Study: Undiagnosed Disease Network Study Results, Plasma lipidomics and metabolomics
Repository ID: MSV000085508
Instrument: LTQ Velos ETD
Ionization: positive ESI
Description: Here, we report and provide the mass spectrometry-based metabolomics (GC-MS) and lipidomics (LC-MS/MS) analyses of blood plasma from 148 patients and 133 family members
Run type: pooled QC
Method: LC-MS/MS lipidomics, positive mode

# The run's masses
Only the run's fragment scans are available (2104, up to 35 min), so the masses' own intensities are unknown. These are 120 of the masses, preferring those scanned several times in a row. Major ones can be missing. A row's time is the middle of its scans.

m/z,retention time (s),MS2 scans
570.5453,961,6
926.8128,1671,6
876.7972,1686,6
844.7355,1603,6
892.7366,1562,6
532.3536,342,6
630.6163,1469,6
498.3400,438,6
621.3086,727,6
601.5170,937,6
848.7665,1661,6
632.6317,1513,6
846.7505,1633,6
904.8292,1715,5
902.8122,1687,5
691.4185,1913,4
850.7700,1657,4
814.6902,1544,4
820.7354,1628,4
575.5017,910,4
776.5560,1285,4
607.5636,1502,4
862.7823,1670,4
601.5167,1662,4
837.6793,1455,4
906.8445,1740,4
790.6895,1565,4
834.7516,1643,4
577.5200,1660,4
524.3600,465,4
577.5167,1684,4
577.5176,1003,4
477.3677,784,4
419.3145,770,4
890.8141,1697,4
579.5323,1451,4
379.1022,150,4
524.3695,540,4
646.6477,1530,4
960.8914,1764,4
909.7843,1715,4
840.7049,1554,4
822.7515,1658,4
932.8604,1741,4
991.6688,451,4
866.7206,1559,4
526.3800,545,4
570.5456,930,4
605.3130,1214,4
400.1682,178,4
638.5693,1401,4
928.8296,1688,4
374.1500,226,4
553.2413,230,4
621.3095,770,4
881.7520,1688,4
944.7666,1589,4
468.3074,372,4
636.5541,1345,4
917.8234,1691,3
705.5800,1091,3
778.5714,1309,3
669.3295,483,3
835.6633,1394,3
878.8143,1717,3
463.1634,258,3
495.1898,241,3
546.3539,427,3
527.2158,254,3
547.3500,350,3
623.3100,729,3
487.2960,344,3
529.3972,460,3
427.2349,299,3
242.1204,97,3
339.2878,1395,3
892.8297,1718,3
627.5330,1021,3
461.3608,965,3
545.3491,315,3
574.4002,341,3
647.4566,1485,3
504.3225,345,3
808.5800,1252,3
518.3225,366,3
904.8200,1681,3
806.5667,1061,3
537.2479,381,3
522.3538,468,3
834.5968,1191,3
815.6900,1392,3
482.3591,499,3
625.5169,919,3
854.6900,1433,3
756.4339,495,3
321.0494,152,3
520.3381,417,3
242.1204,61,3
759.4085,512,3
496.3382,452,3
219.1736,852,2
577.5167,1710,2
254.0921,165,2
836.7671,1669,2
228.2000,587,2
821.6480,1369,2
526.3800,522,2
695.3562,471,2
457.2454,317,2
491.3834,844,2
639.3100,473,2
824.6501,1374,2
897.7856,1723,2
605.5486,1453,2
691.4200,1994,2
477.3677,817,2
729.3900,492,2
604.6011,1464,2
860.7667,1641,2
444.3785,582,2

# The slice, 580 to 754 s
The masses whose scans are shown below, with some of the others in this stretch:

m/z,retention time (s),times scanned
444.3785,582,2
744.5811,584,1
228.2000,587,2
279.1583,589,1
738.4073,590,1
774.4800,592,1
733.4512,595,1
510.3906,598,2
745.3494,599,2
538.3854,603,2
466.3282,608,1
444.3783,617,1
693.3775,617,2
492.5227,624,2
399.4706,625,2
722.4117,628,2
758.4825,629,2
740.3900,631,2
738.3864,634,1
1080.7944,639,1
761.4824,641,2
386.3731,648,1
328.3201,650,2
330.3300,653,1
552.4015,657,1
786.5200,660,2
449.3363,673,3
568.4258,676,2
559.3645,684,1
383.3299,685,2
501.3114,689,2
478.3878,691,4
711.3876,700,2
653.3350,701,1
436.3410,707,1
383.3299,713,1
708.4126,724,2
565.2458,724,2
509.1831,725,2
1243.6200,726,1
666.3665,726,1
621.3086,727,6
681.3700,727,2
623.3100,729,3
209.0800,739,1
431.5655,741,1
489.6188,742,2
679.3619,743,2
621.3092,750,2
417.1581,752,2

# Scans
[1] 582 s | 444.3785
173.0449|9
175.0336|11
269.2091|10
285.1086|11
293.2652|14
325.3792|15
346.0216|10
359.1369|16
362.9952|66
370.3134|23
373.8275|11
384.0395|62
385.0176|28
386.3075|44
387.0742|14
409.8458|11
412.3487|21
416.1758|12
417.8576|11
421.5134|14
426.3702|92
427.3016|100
Ion formula probably C24H50N3O4+. This scan alone may not settle the call.

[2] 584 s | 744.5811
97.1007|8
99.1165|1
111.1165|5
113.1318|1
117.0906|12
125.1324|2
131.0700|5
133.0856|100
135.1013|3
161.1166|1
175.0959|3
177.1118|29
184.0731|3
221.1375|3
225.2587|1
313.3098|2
Tentatively CCCCCCCCCCCCCCCCOCCOCCOCCOCCOCCOCCOCCOCCOCCOCCOCCO or a related isomer (C38H78O12, [M+NH4]+). Estimated probability 0.62. Class: Organooxygen compounds.
Peaks:
177.1118 C8H17O4+
133.0856 C6H13O3+
131.0700 C6H11O3+
117.0906 C6H13O2+
111.1165 C8H15+
97.1007 C7H13+

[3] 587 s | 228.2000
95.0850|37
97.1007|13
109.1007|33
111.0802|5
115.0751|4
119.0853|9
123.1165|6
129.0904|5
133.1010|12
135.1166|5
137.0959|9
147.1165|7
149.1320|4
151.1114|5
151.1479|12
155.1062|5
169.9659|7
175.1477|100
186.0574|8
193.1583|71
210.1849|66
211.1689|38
No confident match or formula.

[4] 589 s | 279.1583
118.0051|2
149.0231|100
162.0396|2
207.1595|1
Likely formula C16H22O4 ([M+H]+, ion C16H23O4+). Estimated probability 0.79. Class: Benzene and substituted derivatives.
Ranked candidates for C16H22O4 [M+H]+:
27% Dibutyl phthalate, CCCCOC(=O)c1ccccc1C(=O)OCCCC
7% Diisobutyl phthalate, CC(C)COC(=O)c1ccccc1C(=O)OCC(C)C
6% Octyl hydrogen phthalate, CCCCCCCCOC(=O)c1ccccc1C(=O)O
60% something else
Peaks:
149.0231 C8H5O3+ (loss of C8H18O)

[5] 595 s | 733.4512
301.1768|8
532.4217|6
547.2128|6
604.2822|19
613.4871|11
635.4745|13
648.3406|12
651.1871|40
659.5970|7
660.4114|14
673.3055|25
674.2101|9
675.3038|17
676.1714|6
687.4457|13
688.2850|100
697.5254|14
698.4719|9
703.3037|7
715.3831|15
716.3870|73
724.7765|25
Mass differences fit CH2O2 to 687.4457, H3PO4 to 635.4745.

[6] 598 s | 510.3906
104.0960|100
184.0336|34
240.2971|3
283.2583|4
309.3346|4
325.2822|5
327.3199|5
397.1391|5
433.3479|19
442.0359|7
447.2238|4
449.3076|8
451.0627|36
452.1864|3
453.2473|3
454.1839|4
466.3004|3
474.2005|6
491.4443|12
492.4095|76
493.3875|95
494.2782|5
Ion formula probably C26H57NO6P+.

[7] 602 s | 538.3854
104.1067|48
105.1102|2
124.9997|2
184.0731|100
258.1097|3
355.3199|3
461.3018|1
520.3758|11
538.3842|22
Lipid: LPC 19:0 (C27H56NO7P, [M+H]+). Branching and the place of the chain on the backbone are not determined.
Peaks:
538.3842 precursor
520.3758 C27H55NO6P+ (loss of H2O)
184.0731 C5H15NO4P+
104.1067 C5H14NO+

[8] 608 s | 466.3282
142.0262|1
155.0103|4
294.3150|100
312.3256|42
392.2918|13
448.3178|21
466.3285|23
Likely formula C23H48NO6P ([M+H]+, ion C23H49NO6P+). Estimated probability 0.98. Class: Glycerophospholipids.
Peaks:
466.3285 precursor
448.3178 C23H47NO5P+ (loss of H2O)
392.2918 C20H43NO4P+ (loss of C3H6O2)
312.3256 C20H42NO+ (loss of C3H7O5P)
294.3150 C20H40N+ (loss of C3H9O6P)
155.0103 C3H8O5P+

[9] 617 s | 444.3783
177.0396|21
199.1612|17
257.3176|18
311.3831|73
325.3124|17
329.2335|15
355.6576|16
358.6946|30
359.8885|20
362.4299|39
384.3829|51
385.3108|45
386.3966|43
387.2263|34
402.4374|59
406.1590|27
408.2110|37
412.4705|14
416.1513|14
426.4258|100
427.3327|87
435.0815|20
Reads as siloxane background ion. This scan alone may not settle the call. Estimated probability 0.93.

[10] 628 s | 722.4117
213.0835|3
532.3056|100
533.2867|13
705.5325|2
[M+Na]+ of C42H57N3O6; best candidate, uncertain: Antioxidant TH-1790, Cc1cc(C(C)(C)C)c(O)c(C)c1Cn1c(=O)n(Cc2c(C)cc(C(C)(C)C)c(O)c2C)c(=O)n(Cc2c(C)cc(C(C)(C)C)c(O)c2C)c1=O. This scan alone may not settle the call. Estimated probability 0.53.
Ranked candidates for C42H57N3O6 [M+Na]+:
53% Antioxidant TH-1790, Cc1cc(C(C)(C)C)c(O)c(C)c1Cn1c(=O)n(Cc2c(C)cc(C(C)(C)C)c(O)c2C)c(=O)n(Cc2c(C)cc(C(C)(C)C)c(O)c2C)c1=O
3% CCc1cc(Cn2c(=O)n(Cc3cc(CC)c(O)c(C(C)(C)C)c3)c(=O)n(Cc3cc(CC)c(O)c(C(C)(C)C)c3)c2=O)cc(C(C)(C)C)c1O
3% CC(C)c1cc(Cn2c(=O)n(Cc3cc(C(C)C)c(O)c(C(C)C)c3)c(=O)n(Cc3cc(C(C)C)c(O)c(C(C)C)c3)c2=O)cc(C(C)C)c1O
41% something else
Peaks:
532.3056 C33H42NO5+ (loss of C9H15N2NaO)

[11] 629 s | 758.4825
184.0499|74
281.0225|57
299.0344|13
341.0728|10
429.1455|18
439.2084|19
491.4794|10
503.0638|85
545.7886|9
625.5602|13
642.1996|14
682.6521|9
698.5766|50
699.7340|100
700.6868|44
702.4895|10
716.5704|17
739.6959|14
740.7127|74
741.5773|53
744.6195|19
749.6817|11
Ion formula probably C44H64N5O6+. This ion alone may not settle the call.

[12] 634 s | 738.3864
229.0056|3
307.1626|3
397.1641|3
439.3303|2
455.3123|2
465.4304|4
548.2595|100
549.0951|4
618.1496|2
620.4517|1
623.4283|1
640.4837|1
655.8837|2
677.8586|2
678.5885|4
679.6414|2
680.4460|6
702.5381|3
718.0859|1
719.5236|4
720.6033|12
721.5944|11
Ion formula probably C42H57KN3O6+. This ion alone may not settle the call.

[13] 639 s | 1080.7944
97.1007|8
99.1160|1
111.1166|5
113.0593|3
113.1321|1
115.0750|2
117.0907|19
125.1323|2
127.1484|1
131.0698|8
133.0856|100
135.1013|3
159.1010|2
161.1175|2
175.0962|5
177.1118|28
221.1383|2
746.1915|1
Likely formula C54H110O19 ([M+NH4]+, ion C54H114NO19+). Estimated probability 0.89.
Ranked candidates for C54H110O19 [M+NH4]+:
50% CCCCCCCCCCCCCCCCCCOCCOCCOCCOCCOCCOCCOCCOCCOCCOCCOCCOCCOCCOCCOCCOCCOCCOCCO
50% something else
Peaks:
177.1118 C8H17O4+
175.0962 C8H15O4+
133.0856 C6H13O3+
131.0698 C6H11O3+
117.0907 C6H13O2+
111.1166 C8H15+
97.1007 C7H13+

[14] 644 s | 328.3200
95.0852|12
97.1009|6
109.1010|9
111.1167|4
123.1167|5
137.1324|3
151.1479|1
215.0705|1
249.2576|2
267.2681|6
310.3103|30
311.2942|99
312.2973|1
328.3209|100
[M+H]+ of C20H41NO2; probably NAE 18:0, CCCCCCCCCCCCCCCCCC(=O)NCCO or a near isomer. Estimated probability 0.70. Class: Organonitrogen compounds.
Peaks:
328.3209 precursor
311.2942 C20H39O2+ (loss of NH3)
310.3103 C20H40NO+ (loss of H2O)
267.2681 C18H35O+ (loss of C2H7NO)
123.1167 C9H15+
111.1167 C8H15+
109.1010 C8H13+
97.1009 C7H13+
95.0852 C7H11+

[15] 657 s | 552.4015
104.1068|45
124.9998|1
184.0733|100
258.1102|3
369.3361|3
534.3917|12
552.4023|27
LPC 20:0, C28H58NO7P, [M+H]+; lysophosphatidylcholine by its class-specific fragments. The spectrum gives chain length, not branching or attachment site.
Peaks:
552.4023 precursor
534.3917 C28H57NO6P+ (loss of H2O)
184.0733 C5H15NO4P+
104.1068 C5H14NO+

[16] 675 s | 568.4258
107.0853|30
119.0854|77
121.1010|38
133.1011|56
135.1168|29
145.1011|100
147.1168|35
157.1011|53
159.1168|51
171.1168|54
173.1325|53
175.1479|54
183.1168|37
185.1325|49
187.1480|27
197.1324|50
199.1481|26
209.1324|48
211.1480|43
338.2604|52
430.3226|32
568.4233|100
Low-mass fragments fit 173.1325 C13H17+, 171.1168 C13H15+, 159.1168 C12H15+, 157.1011 C12H13+, 147.1168 C11H15+, 145.1011 C11H13+, 135.1168 C10H15+, 133.1011 C10H13+, 121.1010 C9H13+, 119.0854 C9H11+, 107.0853 C8H11+. Tentative formulas, best first: C36H59NO2P+, score 0.16.

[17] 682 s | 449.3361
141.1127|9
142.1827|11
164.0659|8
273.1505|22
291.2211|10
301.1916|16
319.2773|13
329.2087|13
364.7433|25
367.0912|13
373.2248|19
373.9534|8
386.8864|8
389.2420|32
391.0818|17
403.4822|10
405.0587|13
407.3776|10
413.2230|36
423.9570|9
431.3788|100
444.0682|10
Ion formula probably C26H45N2O4+. This scan alone may not settle the call. Some main peaks are unassigned, so the spectrum may be mixed.

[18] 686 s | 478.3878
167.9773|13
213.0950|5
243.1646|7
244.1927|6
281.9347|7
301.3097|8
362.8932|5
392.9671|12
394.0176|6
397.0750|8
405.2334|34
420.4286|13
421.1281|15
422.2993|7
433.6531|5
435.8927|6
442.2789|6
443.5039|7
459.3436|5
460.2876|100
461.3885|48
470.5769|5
Ion formula probably C29H52NO4+. Some main peaks are unassigned, so the spectrum may be mixed.

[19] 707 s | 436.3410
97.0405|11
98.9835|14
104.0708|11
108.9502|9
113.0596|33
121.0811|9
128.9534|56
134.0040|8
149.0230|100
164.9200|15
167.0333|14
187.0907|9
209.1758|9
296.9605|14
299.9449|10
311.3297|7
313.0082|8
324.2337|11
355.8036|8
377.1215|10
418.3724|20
Composition C26H46NO4+; not identified further. Estimated probability 0.93.
Ranked candidates for C26H42O4 [M+NH4]+:
10% Dinonyl phthalate, CCCCCCCCCOC(=O)c1ccccc1C(=O)OCCCCCCCCC
5% bis(2-ethylheptyl) benzene-1,2-dicarboxylate, CCCCCC(CC)COC(=O)c1ccccc1C(=O)OCC(CC)CCCCC
5% 2-octadecoxycarbonylbenzoic acid, CCCCCCCCCCCCCCCCCCOC(=O)c1ccccc1C(=O)O
4% Octyl decyl phthalate, CCCCCCCCCCOC(=O)c1ccccc1C(=O)OCCCCCCCC
76% something else
Peaks:
311.3297 C21H43O+ (loss of C5H3NO3)
167.0333 C8H7O4+
149.0230 C8H5O3+
113.0596 C6H9O2+

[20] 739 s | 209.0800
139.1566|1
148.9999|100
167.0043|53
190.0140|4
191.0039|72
Ion formula probably C11H13O4+. Some main peaks are unassigned, so the spectrum may be mixed.

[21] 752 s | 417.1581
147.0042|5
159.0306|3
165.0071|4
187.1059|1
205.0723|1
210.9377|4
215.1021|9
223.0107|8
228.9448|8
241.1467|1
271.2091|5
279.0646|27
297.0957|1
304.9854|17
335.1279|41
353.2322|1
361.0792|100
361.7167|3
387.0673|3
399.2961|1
Ion formula probably C19H31O6P2+. This scan alone may not settle the call. Some main peaks are unassigned, so the spectrum may be mixed.

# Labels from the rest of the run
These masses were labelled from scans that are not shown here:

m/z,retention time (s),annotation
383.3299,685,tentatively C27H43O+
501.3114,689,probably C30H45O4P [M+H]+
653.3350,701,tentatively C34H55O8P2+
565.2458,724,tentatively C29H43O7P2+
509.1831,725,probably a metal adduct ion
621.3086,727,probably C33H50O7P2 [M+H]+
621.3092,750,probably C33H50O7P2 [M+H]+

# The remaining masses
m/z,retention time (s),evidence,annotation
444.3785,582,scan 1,tentatively C24H50N3O4+
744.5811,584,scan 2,"tentatively CCCCCCCCCCCCCCCCOCCOCCOCCOCCOCCOCCOCCOCCOCCOCCOCCO or an isomer, C38H78O12 [M+NH4]+, usually a lab contaminant"
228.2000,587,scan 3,unlabelled
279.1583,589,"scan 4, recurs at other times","probably C16H22O4 [M+H]+ (perhaps background, or a peak's tail)"
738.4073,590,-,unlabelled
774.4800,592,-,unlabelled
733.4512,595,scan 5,unlabelled
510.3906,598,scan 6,tentatively C26H57NO6P+
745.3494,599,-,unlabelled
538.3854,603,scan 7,"LPC 19:0, C27H56NO7P [M+H]+"
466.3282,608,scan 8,probably C23H48NO6P [M+H]+
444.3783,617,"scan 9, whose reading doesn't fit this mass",unlabelled
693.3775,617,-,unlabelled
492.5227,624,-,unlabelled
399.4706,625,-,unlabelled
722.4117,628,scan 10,"tentatively Antioxidant TH-1790, C42H57N3O6 [M+Na]+, usually a lab contaminant"
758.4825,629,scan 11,tentatively C44H64N5O6+
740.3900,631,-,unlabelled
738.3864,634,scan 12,tentatively C42H57KN3O6+
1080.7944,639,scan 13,probably C54H110O19 [M+NH4]+
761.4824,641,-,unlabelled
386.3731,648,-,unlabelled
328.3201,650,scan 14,"likely NAE 18:0 or an isomer, C20H41NO2 [M+H]+"
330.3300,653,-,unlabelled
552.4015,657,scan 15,"LPC 20:0, C28H58NO7P [M+H]+"
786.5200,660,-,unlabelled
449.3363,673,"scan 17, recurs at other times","tentatively C26H45N2O4+ (the spectrum may be mixed) (perhaps background, or a peak's tail)"
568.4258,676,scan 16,unlabelled
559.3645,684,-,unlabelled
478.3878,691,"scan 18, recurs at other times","tentatively C29H52NO4+ (the spectrum may be mixed) (perhaps background, or a peak's tail)"
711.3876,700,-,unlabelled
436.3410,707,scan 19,C26H46NO4+
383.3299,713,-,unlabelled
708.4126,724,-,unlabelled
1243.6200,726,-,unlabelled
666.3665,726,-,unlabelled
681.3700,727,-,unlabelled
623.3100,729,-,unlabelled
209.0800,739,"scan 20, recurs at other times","tentatively C11H13O4+ (the spectrum may be mixed) (perhaps background, or a peak's tail)"
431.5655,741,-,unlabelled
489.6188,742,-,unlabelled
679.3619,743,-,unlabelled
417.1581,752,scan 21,tentatively C19H31O6P2+ (the spectrum may be mixed)